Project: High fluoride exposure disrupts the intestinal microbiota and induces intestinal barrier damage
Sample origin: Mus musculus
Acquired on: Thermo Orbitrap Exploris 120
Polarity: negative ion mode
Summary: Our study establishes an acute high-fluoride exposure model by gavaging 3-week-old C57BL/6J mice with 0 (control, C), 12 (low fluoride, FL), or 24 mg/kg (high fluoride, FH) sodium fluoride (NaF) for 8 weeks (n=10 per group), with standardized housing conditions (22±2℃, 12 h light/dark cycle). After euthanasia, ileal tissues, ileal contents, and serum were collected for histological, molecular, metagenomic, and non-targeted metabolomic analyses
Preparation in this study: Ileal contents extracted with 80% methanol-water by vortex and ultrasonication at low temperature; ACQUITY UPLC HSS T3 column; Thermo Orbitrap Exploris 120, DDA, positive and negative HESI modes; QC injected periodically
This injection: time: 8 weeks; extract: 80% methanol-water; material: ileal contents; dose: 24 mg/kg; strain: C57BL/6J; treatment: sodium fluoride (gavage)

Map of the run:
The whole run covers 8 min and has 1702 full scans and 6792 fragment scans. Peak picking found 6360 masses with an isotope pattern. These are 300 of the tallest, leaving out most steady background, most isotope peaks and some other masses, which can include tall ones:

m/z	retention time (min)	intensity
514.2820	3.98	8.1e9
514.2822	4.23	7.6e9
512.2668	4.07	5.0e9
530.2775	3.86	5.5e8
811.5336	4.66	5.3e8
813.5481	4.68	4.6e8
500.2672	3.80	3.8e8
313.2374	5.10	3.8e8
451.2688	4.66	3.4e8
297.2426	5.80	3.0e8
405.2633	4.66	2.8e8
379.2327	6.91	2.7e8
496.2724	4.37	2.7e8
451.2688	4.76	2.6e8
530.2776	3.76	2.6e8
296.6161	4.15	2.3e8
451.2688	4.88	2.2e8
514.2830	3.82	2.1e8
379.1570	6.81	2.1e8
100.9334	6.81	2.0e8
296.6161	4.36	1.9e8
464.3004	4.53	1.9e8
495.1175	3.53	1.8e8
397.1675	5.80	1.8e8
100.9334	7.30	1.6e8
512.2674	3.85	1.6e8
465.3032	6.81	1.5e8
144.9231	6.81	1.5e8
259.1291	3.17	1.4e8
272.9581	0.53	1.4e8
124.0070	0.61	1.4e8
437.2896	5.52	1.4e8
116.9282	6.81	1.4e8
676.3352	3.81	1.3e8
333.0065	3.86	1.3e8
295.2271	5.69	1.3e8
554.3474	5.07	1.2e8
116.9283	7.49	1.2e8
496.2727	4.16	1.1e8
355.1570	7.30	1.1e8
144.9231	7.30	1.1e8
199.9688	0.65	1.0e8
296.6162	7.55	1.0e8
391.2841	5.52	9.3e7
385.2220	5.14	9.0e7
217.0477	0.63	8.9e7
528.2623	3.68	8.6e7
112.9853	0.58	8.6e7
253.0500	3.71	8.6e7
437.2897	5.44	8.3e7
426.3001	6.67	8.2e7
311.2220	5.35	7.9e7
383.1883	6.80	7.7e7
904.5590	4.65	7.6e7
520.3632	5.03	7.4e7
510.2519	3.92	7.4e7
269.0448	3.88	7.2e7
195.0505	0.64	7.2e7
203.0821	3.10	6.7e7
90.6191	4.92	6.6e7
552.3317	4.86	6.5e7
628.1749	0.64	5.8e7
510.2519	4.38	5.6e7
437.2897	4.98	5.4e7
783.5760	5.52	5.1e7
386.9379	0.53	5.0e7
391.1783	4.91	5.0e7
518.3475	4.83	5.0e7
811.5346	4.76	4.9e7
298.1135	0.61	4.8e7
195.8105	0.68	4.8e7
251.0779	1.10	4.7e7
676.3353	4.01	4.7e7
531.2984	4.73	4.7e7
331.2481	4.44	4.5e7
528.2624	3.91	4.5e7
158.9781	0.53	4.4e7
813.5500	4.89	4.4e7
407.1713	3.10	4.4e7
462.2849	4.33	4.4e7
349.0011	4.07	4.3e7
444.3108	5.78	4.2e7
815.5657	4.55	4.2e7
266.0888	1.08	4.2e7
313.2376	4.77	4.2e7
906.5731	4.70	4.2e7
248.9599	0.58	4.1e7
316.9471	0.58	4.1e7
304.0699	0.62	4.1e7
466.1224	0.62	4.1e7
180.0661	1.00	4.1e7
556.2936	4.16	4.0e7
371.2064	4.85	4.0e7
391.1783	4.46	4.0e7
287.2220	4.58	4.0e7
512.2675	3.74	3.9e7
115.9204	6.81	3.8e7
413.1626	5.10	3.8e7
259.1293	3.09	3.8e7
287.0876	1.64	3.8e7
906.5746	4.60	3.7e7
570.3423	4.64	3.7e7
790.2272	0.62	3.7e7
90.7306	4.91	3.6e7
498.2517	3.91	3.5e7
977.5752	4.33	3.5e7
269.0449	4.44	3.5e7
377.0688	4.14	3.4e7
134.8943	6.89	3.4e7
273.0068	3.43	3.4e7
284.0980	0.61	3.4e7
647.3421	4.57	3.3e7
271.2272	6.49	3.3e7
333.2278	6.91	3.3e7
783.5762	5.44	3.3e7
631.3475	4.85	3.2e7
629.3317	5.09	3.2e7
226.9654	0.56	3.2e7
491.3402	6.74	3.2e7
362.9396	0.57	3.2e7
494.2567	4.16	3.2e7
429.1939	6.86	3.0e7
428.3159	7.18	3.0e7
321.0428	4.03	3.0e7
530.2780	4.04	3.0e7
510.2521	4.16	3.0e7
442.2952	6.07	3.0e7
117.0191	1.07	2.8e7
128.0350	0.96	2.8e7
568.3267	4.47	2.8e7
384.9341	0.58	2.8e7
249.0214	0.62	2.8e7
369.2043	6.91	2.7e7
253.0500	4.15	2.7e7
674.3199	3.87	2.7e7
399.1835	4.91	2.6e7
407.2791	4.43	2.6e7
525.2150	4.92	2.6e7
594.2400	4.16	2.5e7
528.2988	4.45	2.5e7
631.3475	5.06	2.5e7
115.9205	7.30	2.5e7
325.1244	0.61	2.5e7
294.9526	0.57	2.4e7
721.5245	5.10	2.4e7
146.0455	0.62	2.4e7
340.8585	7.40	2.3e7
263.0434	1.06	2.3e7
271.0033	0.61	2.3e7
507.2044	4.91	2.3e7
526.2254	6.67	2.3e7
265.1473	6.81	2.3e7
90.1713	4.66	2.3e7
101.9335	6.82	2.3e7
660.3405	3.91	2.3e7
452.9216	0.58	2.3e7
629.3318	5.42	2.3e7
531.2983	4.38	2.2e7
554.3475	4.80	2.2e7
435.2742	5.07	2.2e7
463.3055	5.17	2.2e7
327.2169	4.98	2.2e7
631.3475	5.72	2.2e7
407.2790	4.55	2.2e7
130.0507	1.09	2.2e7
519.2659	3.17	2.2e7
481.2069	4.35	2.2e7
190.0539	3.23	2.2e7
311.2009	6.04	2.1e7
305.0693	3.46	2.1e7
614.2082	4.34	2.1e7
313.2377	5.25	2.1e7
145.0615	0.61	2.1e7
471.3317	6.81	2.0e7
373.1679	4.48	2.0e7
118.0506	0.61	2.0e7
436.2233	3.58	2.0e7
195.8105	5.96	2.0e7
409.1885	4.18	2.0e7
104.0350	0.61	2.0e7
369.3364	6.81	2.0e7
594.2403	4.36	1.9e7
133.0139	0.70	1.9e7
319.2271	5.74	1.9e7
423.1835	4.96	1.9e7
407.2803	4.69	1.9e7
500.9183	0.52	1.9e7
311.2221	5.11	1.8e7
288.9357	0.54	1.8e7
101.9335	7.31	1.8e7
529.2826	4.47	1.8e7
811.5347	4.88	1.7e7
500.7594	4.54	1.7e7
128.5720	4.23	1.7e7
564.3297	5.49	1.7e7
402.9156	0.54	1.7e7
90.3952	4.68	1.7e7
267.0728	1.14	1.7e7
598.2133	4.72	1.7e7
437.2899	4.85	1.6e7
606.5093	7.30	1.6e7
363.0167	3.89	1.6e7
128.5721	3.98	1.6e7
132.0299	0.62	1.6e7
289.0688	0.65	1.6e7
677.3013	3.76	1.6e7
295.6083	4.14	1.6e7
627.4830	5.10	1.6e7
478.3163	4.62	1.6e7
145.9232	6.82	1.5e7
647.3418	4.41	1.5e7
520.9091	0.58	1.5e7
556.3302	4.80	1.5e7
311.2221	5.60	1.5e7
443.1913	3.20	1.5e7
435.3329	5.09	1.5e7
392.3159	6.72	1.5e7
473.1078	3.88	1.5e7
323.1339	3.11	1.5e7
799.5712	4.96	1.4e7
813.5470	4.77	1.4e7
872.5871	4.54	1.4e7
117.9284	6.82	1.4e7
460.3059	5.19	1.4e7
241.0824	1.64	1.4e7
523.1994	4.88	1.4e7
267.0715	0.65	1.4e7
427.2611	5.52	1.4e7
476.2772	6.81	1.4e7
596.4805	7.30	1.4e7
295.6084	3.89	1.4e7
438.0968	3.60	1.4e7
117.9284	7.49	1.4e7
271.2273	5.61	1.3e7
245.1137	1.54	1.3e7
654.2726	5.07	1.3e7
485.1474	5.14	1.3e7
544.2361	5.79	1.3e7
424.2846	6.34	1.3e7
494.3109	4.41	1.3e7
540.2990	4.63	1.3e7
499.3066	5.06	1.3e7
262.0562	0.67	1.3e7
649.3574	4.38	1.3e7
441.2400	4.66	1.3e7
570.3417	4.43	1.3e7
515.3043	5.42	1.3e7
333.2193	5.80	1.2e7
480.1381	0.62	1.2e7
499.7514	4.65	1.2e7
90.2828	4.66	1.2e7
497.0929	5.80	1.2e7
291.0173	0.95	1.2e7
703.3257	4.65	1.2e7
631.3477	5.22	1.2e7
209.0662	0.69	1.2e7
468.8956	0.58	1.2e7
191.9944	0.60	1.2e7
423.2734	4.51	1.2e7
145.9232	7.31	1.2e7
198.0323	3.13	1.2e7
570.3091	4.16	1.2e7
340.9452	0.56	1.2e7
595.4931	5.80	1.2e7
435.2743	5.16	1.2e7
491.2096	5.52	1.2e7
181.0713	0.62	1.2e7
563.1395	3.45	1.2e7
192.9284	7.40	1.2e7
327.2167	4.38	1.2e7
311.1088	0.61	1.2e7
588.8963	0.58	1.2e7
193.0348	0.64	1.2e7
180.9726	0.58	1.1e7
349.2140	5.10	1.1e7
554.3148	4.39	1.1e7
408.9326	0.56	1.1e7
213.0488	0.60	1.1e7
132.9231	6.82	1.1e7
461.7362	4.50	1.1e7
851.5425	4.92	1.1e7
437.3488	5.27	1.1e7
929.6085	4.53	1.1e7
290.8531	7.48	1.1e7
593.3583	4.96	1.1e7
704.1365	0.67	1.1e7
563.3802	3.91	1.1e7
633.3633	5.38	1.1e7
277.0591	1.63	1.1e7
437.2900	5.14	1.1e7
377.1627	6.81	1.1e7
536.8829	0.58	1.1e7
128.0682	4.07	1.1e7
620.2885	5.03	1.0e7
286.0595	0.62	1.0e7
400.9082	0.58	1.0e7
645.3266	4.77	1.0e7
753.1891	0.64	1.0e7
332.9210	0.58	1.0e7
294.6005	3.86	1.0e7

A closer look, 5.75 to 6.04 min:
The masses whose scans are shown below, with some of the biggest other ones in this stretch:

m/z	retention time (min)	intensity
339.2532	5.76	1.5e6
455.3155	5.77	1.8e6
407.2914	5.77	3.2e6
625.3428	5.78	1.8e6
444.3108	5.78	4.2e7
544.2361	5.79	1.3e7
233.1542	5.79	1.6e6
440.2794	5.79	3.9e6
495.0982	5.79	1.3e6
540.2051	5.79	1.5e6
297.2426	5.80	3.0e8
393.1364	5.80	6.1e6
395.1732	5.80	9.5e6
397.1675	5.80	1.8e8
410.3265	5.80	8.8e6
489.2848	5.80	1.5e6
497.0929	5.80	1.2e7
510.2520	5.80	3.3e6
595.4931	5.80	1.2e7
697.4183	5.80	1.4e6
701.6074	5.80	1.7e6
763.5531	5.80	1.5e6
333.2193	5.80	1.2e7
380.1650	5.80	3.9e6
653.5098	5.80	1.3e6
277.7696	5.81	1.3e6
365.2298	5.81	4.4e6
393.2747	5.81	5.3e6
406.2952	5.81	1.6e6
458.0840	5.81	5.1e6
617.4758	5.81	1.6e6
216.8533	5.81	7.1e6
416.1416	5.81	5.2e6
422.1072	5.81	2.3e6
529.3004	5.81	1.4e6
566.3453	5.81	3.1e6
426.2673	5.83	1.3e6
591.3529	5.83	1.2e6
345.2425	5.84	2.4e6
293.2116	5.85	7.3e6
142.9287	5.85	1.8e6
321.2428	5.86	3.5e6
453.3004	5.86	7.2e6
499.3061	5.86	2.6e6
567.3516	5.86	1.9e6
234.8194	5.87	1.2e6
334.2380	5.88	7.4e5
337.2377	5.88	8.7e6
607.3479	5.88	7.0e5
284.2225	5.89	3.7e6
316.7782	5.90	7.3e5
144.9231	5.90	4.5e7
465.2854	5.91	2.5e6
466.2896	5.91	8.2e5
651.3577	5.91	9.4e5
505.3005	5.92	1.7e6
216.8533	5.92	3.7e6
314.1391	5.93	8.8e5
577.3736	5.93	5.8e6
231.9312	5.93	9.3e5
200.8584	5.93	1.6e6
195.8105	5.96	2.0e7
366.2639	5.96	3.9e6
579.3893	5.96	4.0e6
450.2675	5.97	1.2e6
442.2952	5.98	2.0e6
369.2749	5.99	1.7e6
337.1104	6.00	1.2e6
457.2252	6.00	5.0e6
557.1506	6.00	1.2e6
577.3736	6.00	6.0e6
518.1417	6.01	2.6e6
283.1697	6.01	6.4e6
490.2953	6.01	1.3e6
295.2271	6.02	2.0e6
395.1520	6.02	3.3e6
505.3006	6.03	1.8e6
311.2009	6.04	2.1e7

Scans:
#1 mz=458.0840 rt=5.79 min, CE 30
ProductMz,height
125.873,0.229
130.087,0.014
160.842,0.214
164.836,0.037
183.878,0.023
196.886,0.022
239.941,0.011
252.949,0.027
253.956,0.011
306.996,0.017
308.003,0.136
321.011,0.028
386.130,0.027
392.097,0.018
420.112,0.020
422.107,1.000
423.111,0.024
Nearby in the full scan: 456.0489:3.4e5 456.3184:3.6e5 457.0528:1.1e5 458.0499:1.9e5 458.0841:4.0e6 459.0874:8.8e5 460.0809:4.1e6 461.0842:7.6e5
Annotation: Formula candidates: C24H23Cl2NO2P-, score 0.14. Losses from the precursor: HCl to 422.107.

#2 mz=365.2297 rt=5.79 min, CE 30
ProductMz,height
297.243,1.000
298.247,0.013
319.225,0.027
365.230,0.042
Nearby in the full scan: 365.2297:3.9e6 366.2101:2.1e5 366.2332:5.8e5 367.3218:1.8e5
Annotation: Composition C19H34NaO5-; not identified further. This ion alone may not settle the call. Confidence 0.96.
Peaks:
m/z 365.230 precursor
m/z 297.243 C18H33O3- (loss of CHNaO2)

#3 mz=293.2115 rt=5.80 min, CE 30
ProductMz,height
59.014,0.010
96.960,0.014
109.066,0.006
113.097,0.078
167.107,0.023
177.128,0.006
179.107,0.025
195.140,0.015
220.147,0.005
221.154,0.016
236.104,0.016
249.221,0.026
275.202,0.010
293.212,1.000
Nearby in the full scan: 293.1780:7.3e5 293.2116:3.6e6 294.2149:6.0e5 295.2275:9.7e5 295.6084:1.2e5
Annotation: [M-H]- of C18H30O3. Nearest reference: FA 18:3;O; the fit is partial. The places of the oxygens and of any double bond are not determined.
Peaks:
m/z 293.212 precursor
m/z 275.202 C18H27O2- (loss of H2O)
m/z 249.221 C17H29O- (loss of CO2)
m/z 221.154 C14H21O2- (loss of C4H8O)
m/z 179.107 C11H15O2- (loss of C7H14O)
m/z 177.128 C12H17O- (loss of C6H12O2)
m/z 167.107 C10H15O2- (loss of C8H14O)
m/z 113.097 C7H13O- (loss of C11H16O2)
m/z 109.066 C7H9O- (loss of C11H20O2)

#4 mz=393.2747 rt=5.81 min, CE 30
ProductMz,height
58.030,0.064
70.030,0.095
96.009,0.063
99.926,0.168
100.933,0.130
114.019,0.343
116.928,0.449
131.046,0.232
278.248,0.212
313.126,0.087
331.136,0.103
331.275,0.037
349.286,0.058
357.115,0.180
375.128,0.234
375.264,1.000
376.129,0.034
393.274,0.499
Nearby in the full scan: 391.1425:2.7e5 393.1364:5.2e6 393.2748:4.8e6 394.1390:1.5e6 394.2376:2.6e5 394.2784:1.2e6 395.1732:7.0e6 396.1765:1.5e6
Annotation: Ion C22H37N2O4-, likely [M-H]- of C22H38N2O4; structure open. Confidence 0.98.
Peaks:
m/z 393.274 precursor
m/z 375.264 C22H35N2O3- (loss of H2O)
m/z 349.286 C21H37N2O2- (loss of CO2)
m/z 278.248 C18H32NO- (loss of C4H5NO3)
m/z 131.046 C4H7N2O3-
m/z 114.019 C4H4NO3-
m/z 96.009 C4H2NO2-
m/z 70.030 C3H4NO-
m/z 58.030 C2H4NO-

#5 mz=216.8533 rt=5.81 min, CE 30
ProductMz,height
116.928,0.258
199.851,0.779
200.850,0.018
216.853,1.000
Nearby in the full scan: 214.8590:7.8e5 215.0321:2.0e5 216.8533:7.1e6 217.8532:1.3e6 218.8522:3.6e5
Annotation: Likely inorganic or metal-containing ion. Confidence 0.80.

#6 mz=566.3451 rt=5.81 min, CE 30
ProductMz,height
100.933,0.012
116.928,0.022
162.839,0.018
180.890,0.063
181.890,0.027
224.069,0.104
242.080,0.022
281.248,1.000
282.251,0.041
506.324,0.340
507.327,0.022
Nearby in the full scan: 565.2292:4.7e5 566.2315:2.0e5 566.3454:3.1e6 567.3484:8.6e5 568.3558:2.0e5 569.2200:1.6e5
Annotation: [M+HCOO]- of LPC 18:1, C26H52NO7P (rule-based lipid annotation). The chain is known only by its carbons and double bonds.
Peaks:
m/z 506.324 C25H49NO7P- (loss of C2H4O2)
m/z 281.248 C18H33O2-
m/z 224.069 C7H15NO5P-

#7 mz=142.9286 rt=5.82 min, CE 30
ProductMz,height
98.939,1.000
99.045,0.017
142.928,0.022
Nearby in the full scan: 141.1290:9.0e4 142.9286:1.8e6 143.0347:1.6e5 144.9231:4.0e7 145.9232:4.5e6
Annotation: Likely inorganic or metal-containing ion. Confidence 0.80.

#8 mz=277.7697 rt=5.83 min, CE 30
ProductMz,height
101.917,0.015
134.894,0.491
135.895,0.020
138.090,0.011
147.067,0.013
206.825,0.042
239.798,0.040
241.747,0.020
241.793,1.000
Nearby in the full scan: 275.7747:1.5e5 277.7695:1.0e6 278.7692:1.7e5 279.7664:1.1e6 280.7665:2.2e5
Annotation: Likely inorganic or metal-containing ion. Confidence 0.80.

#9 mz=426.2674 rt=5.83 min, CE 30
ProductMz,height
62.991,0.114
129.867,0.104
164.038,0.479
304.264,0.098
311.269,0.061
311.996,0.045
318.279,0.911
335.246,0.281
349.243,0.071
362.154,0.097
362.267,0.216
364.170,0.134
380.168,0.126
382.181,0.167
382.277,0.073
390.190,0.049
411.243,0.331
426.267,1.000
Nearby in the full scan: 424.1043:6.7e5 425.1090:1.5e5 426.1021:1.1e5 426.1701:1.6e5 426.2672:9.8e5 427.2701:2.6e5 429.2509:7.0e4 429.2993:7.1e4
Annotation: Ion C23H40NO4S-, likely [M-H]- of C23H41NO4S; structure open. Confidence 0.97. Class: Carboxylic acids and derivatives.
Peaks:
m/z 426.267 precursor
m/z 411.243 C22H37NO4S-•
m/z 382.277 C22H40NO2S- (loss of CO2)
m/z 335.246 C20H33NO3-•
m/z 318.279 C21H36NO- (loss of C2H4O3S)
m/z 304.264 C20H34NO- (loss of C3H6O3S)
m/z 164.038 C5H10NO3S-
m/z 62.991 CH3OS-

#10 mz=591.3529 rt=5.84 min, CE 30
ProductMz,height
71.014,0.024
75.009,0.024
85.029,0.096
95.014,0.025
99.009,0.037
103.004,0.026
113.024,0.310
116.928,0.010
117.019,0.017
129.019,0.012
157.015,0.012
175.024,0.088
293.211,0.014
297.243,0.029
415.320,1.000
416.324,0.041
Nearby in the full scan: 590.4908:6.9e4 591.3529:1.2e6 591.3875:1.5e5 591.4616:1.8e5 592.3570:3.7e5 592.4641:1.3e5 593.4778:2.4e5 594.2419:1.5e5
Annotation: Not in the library, but it fragments like Olean-12-en-28-oic acid, 3-(beta-D-glucopyranuronosyloxy)-23-hydroxy-, (3beta,5xi,9xi,18xi)- (CC1(C)CCC2(C(=O)O)CCC3(C)C(=CCC4C5(C)CCC(OC6OC(C(=O)O)C(O)C(O)C6O)C(C)(CO)C5CCC43C)C2C1) offset by -56.0262 = -C3H4O. Likely C33H52O9, observed as [M-H]-. The link is tentative.
Peaks:
m/z 415.320 C27H43O3- (loss of C6H8O6)
m/z 175.024 C6H7O6-
m/z 157.015 C6H5O5-
m/z 129.019 C5H5O4-
m/z 113.024 C5H5O3-
m/z 99.009 C4H3O3-
m/z 85.029 C4H5O2-
m/z 75.009 C2H3O3-
m/z 71.014 C3H3O2-

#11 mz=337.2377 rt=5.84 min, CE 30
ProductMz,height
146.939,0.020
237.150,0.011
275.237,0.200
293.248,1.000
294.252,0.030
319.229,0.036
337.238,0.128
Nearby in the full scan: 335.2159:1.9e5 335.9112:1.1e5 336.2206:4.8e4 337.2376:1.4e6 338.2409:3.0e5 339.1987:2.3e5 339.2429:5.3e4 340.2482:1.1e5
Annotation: Ion C20H33O4-, likely [M-H]- of C20H34O4; structure open. Confidence 0.99.
Peaks:
m/z 337.238 precursor
m/z 293.248 C19H33O2- (loss of CO2)
m/z 275.237 C19H31O- (loss of CH2O3)

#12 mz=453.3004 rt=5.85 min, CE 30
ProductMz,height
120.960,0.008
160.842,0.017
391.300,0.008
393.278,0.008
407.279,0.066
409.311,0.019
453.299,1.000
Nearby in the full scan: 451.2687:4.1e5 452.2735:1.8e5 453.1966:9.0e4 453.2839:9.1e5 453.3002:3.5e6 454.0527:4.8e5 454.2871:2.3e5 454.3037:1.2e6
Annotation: Tentative composition C29H41O4-.

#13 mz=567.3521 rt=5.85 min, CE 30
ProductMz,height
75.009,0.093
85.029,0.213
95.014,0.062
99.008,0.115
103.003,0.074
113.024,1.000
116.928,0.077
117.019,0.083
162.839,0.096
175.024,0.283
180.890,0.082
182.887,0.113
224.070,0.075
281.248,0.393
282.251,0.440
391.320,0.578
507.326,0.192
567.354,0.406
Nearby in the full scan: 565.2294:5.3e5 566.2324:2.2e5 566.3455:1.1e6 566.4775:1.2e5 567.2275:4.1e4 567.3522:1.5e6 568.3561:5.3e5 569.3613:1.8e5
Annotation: Composition C31H51O9-; not identified further. Confidence 0.95.
Peaks:
m/z 567.354 precursor
m/z 391.320 C25H43O3- (loss of C6H8O6)
m/z 281.248 C18H33O2-
m/z 175.024 C6H7O6-
m/z 117.019 C4H5O4-
m/z 113.024 C5H5O3-
m/z 103.003 C3H3O4-
m/z 99.008 C4H3O3-
m/z 95.014 C5H3O2-
m/z 85.029 C4H5O2-
m/z 75.009 C2H3O3-

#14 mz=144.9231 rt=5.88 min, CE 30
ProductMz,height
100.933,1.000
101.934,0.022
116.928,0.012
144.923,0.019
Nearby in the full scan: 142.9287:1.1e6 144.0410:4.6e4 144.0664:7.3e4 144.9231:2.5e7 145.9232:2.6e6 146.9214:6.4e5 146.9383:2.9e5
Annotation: Likely inorganic or metal-containing ion. A better scan would help confirm this. Confidence 0.78.

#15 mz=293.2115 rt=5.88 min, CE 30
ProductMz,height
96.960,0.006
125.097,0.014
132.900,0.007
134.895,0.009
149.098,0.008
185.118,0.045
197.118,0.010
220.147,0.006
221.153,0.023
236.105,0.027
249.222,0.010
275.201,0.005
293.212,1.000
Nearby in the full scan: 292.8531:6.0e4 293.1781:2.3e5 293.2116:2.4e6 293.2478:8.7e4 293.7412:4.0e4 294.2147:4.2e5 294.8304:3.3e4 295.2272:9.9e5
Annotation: Likely the lipid FA 18:3;O (C18H30O3, [M-H]-). Confidence 0.72.
Peaks:
m/z 293.212 precursor
m/z 275.201 C18H27O2- (loss of H2O)
m/z 249.222 C17H29O- (loss of CO2)
m/z 221.153 C14H21O2- (loss of C4H8O)
m/z 220.147 C14H20O2-•
m/z 197.118 C11H17O3- (loss of C7H12)
m/z 185.118 C10H17O3- (loss of C8H12)
m/z 149.098 C10H13O- (loss of C8H16O2)
m/z 125.097 C8H13O- (loss of C10H16O2)

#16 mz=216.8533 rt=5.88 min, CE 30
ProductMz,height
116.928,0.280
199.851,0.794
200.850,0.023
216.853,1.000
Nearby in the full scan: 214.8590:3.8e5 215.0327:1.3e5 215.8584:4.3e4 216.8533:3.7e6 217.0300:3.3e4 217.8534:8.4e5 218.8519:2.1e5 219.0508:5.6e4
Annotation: Likely inorganic or metal-containing ion. Confidence 0.80.

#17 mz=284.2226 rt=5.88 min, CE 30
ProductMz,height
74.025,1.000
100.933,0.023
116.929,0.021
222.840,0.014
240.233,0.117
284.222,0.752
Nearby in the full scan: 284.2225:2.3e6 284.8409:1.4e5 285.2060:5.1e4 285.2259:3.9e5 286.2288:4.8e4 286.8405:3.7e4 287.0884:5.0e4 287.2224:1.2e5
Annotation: [M-H]- of C16H31NO3: Gly-C14:0, CCCCCCCCCCCCCC(=O)NCC(=O)O, or an isomer much like it. Confidence 0.97. Class: Carboxylic acids and derivatives.
Peaks:
m/z 284.222 precursor
m/z 240.233 C15H30NO- (loss of CO2)
m/z 74.025 C2H4NO2-

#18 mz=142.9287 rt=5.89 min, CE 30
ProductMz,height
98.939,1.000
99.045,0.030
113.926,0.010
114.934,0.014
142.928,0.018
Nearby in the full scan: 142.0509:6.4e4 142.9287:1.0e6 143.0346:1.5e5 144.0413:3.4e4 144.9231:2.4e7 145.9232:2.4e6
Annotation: Likely inorganic or metal-containing ion. Confidence 0.80.

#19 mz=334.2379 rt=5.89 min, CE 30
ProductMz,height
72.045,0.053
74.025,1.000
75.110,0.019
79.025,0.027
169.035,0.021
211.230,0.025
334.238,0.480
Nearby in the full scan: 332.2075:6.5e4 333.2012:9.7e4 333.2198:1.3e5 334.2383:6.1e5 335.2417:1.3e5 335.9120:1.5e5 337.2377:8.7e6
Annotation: Tentatively the lipid FA 18:3 amide of glycine (C20H33NO3, [M-H]-). Confidence 0.57.
Peaks:
m/z 334.238 precursor
m/z 74.025 C2H4NO2-
m/z 72.045 C3H6NO-

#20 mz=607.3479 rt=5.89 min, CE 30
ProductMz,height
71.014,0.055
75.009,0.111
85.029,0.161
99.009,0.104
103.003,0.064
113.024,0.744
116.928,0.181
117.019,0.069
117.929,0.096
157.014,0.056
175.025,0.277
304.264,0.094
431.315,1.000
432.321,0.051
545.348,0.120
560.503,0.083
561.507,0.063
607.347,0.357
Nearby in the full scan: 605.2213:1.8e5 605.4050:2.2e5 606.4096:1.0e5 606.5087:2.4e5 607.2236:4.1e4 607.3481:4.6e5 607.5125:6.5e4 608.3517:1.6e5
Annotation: Tentative composition C33H51O10-. Confidence 0.74.
Peaks:
m/z 607.347 precursor
m/z 545.348 C32H49O7- (loss of CH2O3)
m/z 431.315 C27H43O4- (loss of C6H8O6)
m/z 175.025 C6H7O6-
m/z 157.014 C6H5O5-
m/z 117.019 C4H5O4-
m/z 113.024 C5H5O3-
m/z 103.003 C3H3O4-
m/z 99.009 C4H3O3-
m/z 85.029 C4H5O2-
m/z 75.009 C2H3O3-
m/z 71.014 C3H3O2-

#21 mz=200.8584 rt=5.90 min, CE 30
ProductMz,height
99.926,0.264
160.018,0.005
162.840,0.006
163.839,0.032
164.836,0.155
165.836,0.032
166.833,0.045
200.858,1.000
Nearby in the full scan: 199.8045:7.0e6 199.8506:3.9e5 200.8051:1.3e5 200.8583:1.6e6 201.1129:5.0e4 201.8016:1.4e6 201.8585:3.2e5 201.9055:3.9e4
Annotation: Likely inorganic or metal-containing ion. Confidence 0.80.

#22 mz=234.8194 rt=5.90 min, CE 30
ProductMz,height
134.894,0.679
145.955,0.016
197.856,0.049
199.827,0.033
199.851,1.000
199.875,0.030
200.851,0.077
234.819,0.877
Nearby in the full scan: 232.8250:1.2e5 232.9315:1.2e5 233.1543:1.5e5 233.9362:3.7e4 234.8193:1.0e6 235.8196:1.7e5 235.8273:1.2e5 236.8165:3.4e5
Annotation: Likely inorganic or metal-containing ion. Confidence 0.80.

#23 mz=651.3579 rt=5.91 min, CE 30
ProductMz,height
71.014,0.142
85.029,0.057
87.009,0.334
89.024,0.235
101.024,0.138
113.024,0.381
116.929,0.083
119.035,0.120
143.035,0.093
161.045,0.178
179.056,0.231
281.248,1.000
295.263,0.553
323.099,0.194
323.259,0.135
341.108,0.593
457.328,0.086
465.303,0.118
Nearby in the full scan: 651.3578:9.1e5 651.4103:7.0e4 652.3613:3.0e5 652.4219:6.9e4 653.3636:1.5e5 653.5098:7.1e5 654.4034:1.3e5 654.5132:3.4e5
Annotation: Ion C31H55O14-, likely [M+HCOO]- of C30H54O12; structure open. Confidence 0.87.
Peaks:
m/z 341.108 C12H21O11-
m/z 323.259 C20H35O3-
m/z 295.263 C19H35O2-
m/z 281.248 C18H33O2-
m/z 179.056 C6H11O6-
m/z 161.045 C6H9O5-
m/z 143.035 C6H7O4-
m/z 119.035 C4H7O4-
m/z 113.024 C5H5O3-
m/z 101.024 C4H5O3-
m/z 89.024 C3H5O3-
m/z 87.009 C3H3O3-
m/z 85.029 C4H5O2-
m/z 71.014 C3H3O2-
Ranked candidates for C30H54O12 [M+HCOO]-:
CCCCCCCCC=CCCCCCCCC(=O)OCC1OC(CO)(OC2OC(CO)C(O)C(O)C2O)C(O)C1O: 0.10
CCCCCCCCC=CCCCCCCCC(=O)OCC1OC(OC2(CO)OC(CO)C(O)C2O)C(O)C(O)C1O: 0.06
CCCCCCCCC=CCCCCCCCC(=O)OCC1OC(OC2OC(CO)C(O)C(O)C2O)C(O)C(O)C1O: 0.04
CCCCCCCCC=CCCCCCCCC(=O)OCC1(OC2OC(CO)C(O)C(O)C2O)OC(CO)C(O)C1O: 0.04
other: 0.76

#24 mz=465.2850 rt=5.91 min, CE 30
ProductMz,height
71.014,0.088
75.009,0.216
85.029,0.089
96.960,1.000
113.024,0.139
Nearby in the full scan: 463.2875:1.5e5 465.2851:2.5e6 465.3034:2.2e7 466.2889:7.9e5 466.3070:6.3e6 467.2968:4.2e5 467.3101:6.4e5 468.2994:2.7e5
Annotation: Fragments with one fitting formula: 113.024 C5H5O3-, 85.029 C4H5O2-, 75.009 C2H3O3-, 71.014 C3H3O2-. The spectrum may be mixed.

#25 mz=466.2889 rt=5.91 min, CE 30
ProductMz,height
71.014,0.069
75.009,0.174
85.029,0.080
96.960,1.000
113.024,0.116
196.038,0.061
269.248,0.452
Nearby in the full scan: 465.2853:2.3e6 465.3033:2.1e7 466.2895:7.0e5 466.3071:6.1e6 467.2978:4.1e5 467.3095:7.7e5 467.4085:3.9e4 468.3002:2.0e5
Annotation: Fragments with one fitting formula: 113.024 C5H5O3-, 85.029 C4H5O2-, 75.009 C2H3O3-, 71.014 C3H3O2-. The spectrum may be mixed.

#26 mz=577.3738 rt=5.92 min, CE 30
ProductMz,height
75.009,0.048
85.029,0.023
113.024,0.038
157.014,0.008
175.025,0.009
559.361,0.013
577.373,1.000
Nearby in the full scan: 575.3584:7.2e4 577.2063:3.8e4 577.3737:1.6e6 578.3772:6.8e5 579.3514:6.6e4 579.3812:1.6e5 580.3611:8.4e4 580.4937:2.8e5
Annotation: Ion C33H53O8-, likely [M-H]- of C33H54O8; structure open. Confidence 0.96. Class: Steroids and steroid derivatives.
Peaks:
m/z 577.373 precursor
m/z 175.025 C6H7O6-
m/z 157.014 C6H5O5-
m/z 113.024 C5H5O3-
m/z 85.029 C4H5O2-
m/z 75.009 C2H3O3-
Ranked candidates for C33H54O8 [M-H]-:
CC(C)CC(=O)CC(C)C1CCC2C3CCC4CC(OC5OC(C(=O)O)C(O)C(O)C5O)CCC4(C)C3CCC12C: 0.05
CC(CCCC(C)(C)O)C1CCC2C3CC=C4CC(OC5OC(C(=O)O)C(O)C(O)C5O)CCC4(C)C3CCC12C (in silico): 0.05
other: 0.90

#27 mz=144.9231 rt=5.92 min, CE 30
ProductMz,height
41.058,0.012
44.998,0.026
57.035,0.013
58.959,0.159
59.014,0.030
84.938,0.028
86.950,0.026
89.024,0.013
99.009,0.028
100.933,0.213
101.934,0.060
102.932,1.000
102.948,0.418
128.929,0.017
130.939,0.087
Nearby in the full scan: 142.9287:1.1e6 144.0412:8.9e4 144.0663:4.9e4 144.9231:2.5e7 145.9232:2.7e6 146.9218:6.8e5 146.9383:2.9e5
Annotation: Likely inorganic or metal-containing ion. Confidence 0.80.

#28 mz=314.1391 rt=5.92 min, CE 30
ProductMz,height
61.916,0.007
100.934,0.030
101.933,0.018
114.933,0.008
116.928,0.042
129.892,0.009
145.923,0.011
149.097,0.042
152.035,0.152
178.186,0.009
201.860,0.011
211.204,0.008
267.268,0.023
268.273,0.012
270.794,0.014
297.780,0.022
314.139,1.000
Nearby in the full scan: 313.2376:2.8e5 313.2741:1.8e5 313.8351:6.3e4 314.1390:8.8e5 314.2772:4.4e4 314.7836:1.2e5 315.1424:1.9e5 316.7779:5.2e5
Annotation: Ion C18H20NO4-, likely [M-H]- of C18H21NO4; structure open. Confidence 0.90.
Peaks:
m/z 314.139 precursor
m/z 152.035 C7H6NO3- (loss of C11H14O)
m/z 149.097 C10H13O- (loss of C8H7NO3)
Ranked candidates for C18H21NO4 [M-H]-:
Cc1cc([N+](=O)[O-])cc(Cc2cc(C(C)(C)C)ccc2O)c1O (in silico): 0.12
other: 0.88

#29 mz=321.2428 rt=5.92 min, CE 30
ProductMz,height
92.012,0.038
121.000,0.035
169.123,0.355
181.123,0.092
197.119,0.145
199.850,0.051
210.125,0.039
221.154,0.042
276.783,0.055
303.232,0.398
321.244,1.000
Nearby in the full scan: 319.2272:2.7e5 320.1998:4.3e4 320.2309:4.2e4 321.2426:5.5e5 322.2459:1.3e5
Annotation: Likely the lipid FA 20:3;O (C20H34O3, [M-H]-). Confidence 0.77.
Peaks:
m/z 321.244 precursor
m/z 303.232 C20H31O2- (loss of H2O)
m/z 221.154 C14H21O2- (loss of C6H12O)
m/z 197.119 C11H17O3- (loss of C9H16)
m/z 181.123 C11H17O2- (loss of C9H16O)
m/z 169.123 C10H17O2- (loss of C10H16O)

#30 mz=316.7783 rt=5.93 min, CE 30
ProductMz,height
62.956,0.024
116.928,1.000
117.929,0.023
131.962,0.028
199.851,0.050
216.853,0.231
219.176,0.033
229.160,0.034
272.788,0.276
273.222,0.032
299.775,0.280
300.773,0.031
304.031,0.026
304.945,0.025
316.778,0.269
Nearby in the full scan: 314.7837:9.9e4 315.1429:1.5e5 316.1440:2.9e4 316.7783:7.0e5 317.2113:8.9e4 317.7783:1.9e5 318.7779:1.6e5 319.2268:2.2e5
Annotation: Likely inorganic or metal-containing ion. Confidence 0.80.

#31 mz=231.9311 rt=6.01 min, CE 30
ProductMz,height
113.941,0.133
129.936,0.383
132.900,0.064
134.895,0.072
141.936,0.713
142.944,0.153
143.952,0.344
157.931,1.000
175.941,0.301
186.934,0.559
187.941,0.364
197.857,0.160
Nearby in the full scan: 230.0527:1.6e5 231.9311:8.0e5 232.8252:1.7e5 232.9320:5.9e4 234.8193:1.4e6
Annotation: Likely inorganic or metal-containing ion. Confidence 0.80.

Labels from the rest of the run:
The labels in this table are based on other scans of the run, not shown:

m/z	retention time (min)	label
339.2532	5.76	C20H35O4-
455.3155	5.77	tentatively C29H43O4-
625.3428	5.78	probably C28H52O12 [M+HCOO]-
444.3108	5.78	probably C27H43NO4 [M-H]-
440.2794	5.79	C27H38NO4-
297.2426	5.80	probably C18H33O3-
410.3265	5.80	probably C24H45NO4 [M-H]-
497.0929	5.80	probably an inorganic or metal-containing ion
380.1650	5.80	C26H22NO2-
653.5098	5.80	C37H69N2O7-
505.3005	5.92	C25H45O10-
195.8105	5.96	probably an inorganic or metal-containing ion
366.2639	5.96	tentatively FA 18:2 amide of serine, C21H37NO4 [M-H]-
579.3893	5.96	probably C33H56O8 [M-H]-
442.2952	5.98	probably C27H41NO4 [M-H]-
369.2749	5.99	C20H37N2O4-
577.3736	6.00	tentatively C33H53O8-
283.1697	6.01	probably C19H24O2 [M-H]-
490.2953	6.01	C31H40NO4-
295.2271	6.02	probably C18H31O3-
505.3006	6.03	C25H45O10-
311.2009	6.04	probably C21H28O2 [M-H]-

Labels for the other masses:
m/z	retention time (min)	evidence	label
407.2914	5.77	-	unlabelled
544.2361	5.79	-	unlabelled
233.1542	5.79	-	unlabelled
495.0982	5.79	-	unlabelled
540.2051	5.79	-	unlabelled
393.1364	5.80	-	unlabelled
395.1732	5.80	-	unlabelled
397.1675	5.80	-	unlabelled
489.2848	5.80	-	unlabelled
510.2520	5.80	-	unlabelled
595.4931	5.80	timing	probably [2M-H]- of the molecule that gives 297.2426 (C18H34O3)
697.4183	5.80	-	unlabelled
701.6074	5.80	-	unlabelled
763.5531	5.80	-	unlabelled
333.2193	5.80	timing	probably [M+Cl]- of the molecule that gives 297.2426 (C18H34O3)
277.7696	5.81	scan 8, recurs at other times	probably an inorganic or metal-containing ion (perhaps background, or a peak's tail)
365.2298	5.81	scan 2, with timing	probably [M-H+HCOONa]- of the molecule that gives 297.2426 (C18H34O3)
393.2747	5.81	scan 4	probably C22H38N2O4 [M-H]-
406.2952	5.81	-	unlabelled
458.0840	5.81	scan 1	unlabelled
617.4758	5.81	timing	probably [2M+Na-2H]- of the molecule that gives 297.2426 (C18H34O3)
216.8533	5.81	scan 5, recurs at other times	probably an inorganic or metal-containing ion (perhaps background, or a peak's tail)
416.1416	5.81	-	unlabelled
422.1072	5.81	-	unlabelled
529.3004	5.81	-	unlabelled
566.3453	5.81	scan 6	LPC 18:1, C26H52NO7P [M+HCOO]-
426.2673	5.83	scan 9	probably C23H41NO4S [M-H]-
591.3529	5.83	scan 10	probably C33H52O9 [M-H]-
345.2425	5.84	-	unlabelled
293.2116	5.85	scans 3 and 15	likely FA 18:3;O, C18H30O3 [M-H]-
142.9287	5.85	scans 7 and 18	probably an inorganic or metal-containing ion
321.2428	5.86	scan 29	likely FA 20:3;O, C20H34O3 [M-H]-
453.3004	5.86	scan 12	tentatively C29H41O4-
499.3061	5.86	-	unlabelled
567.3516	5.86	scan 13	C31H51O9-
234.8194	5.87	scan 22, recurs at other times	probably an inorganic or metal-containing ion (perhaps background, or a peak's tail)
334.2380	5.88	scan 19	tentatively FA 18:3 amide of glycine, C20H33NO3 [M-H]-
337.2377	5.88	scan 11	probably C20H34O4 [M-H]-
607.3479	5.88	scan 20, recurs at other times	tentatively C33H51O10- (perhaps background, or a peak's tail)
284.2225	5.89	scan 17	Gly-C14:0 or an isomer, C16H31NO3 [M-H]-
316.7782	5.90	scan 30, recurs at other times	probably an inorganic or metal-containing ion (perhaps background, or a peak's tail)
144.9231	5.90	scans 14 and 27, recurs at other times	probably an inorganic or metal-containing ion (perhaps background, or a peak's tail)
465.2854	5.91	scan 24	unlabelled
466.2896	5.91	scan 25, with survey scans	probably an isotope peak of 465.2854
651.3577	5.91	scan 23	probably C30H54O12 [M+HCOO]-
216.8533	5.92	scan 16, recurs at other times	probably an inorganic or metal-containing ion (perhaps background, or a peak's tail)
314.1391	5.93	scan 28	probably C18H21NO4 [M-H]-
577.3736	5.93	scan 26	probably C33H54O8 [M-H]-
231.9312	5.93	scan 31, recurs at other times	probably an inorganic or metal-containing ion (perhaps background, or a peak's tail)
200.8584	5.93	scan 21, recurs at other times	probably an inorganic or metal-containing ion (perhaps background, or a peak's tail)
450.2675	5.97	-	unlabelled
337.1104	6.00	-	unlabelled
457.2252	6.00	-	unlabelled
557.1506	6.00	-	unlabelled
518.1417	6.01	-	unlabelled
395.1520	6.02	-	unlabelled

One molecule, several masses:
- At 5.80 min, 5 masses probably come from one molecule, C18H34O3: 297.2426 [M-H]-, 333.2193 [M+Cl]-, 365.2298 [M-H+HCOONa]-, 595.4931 [2M-H]- and 617.4758 [2M+Na-2H]-.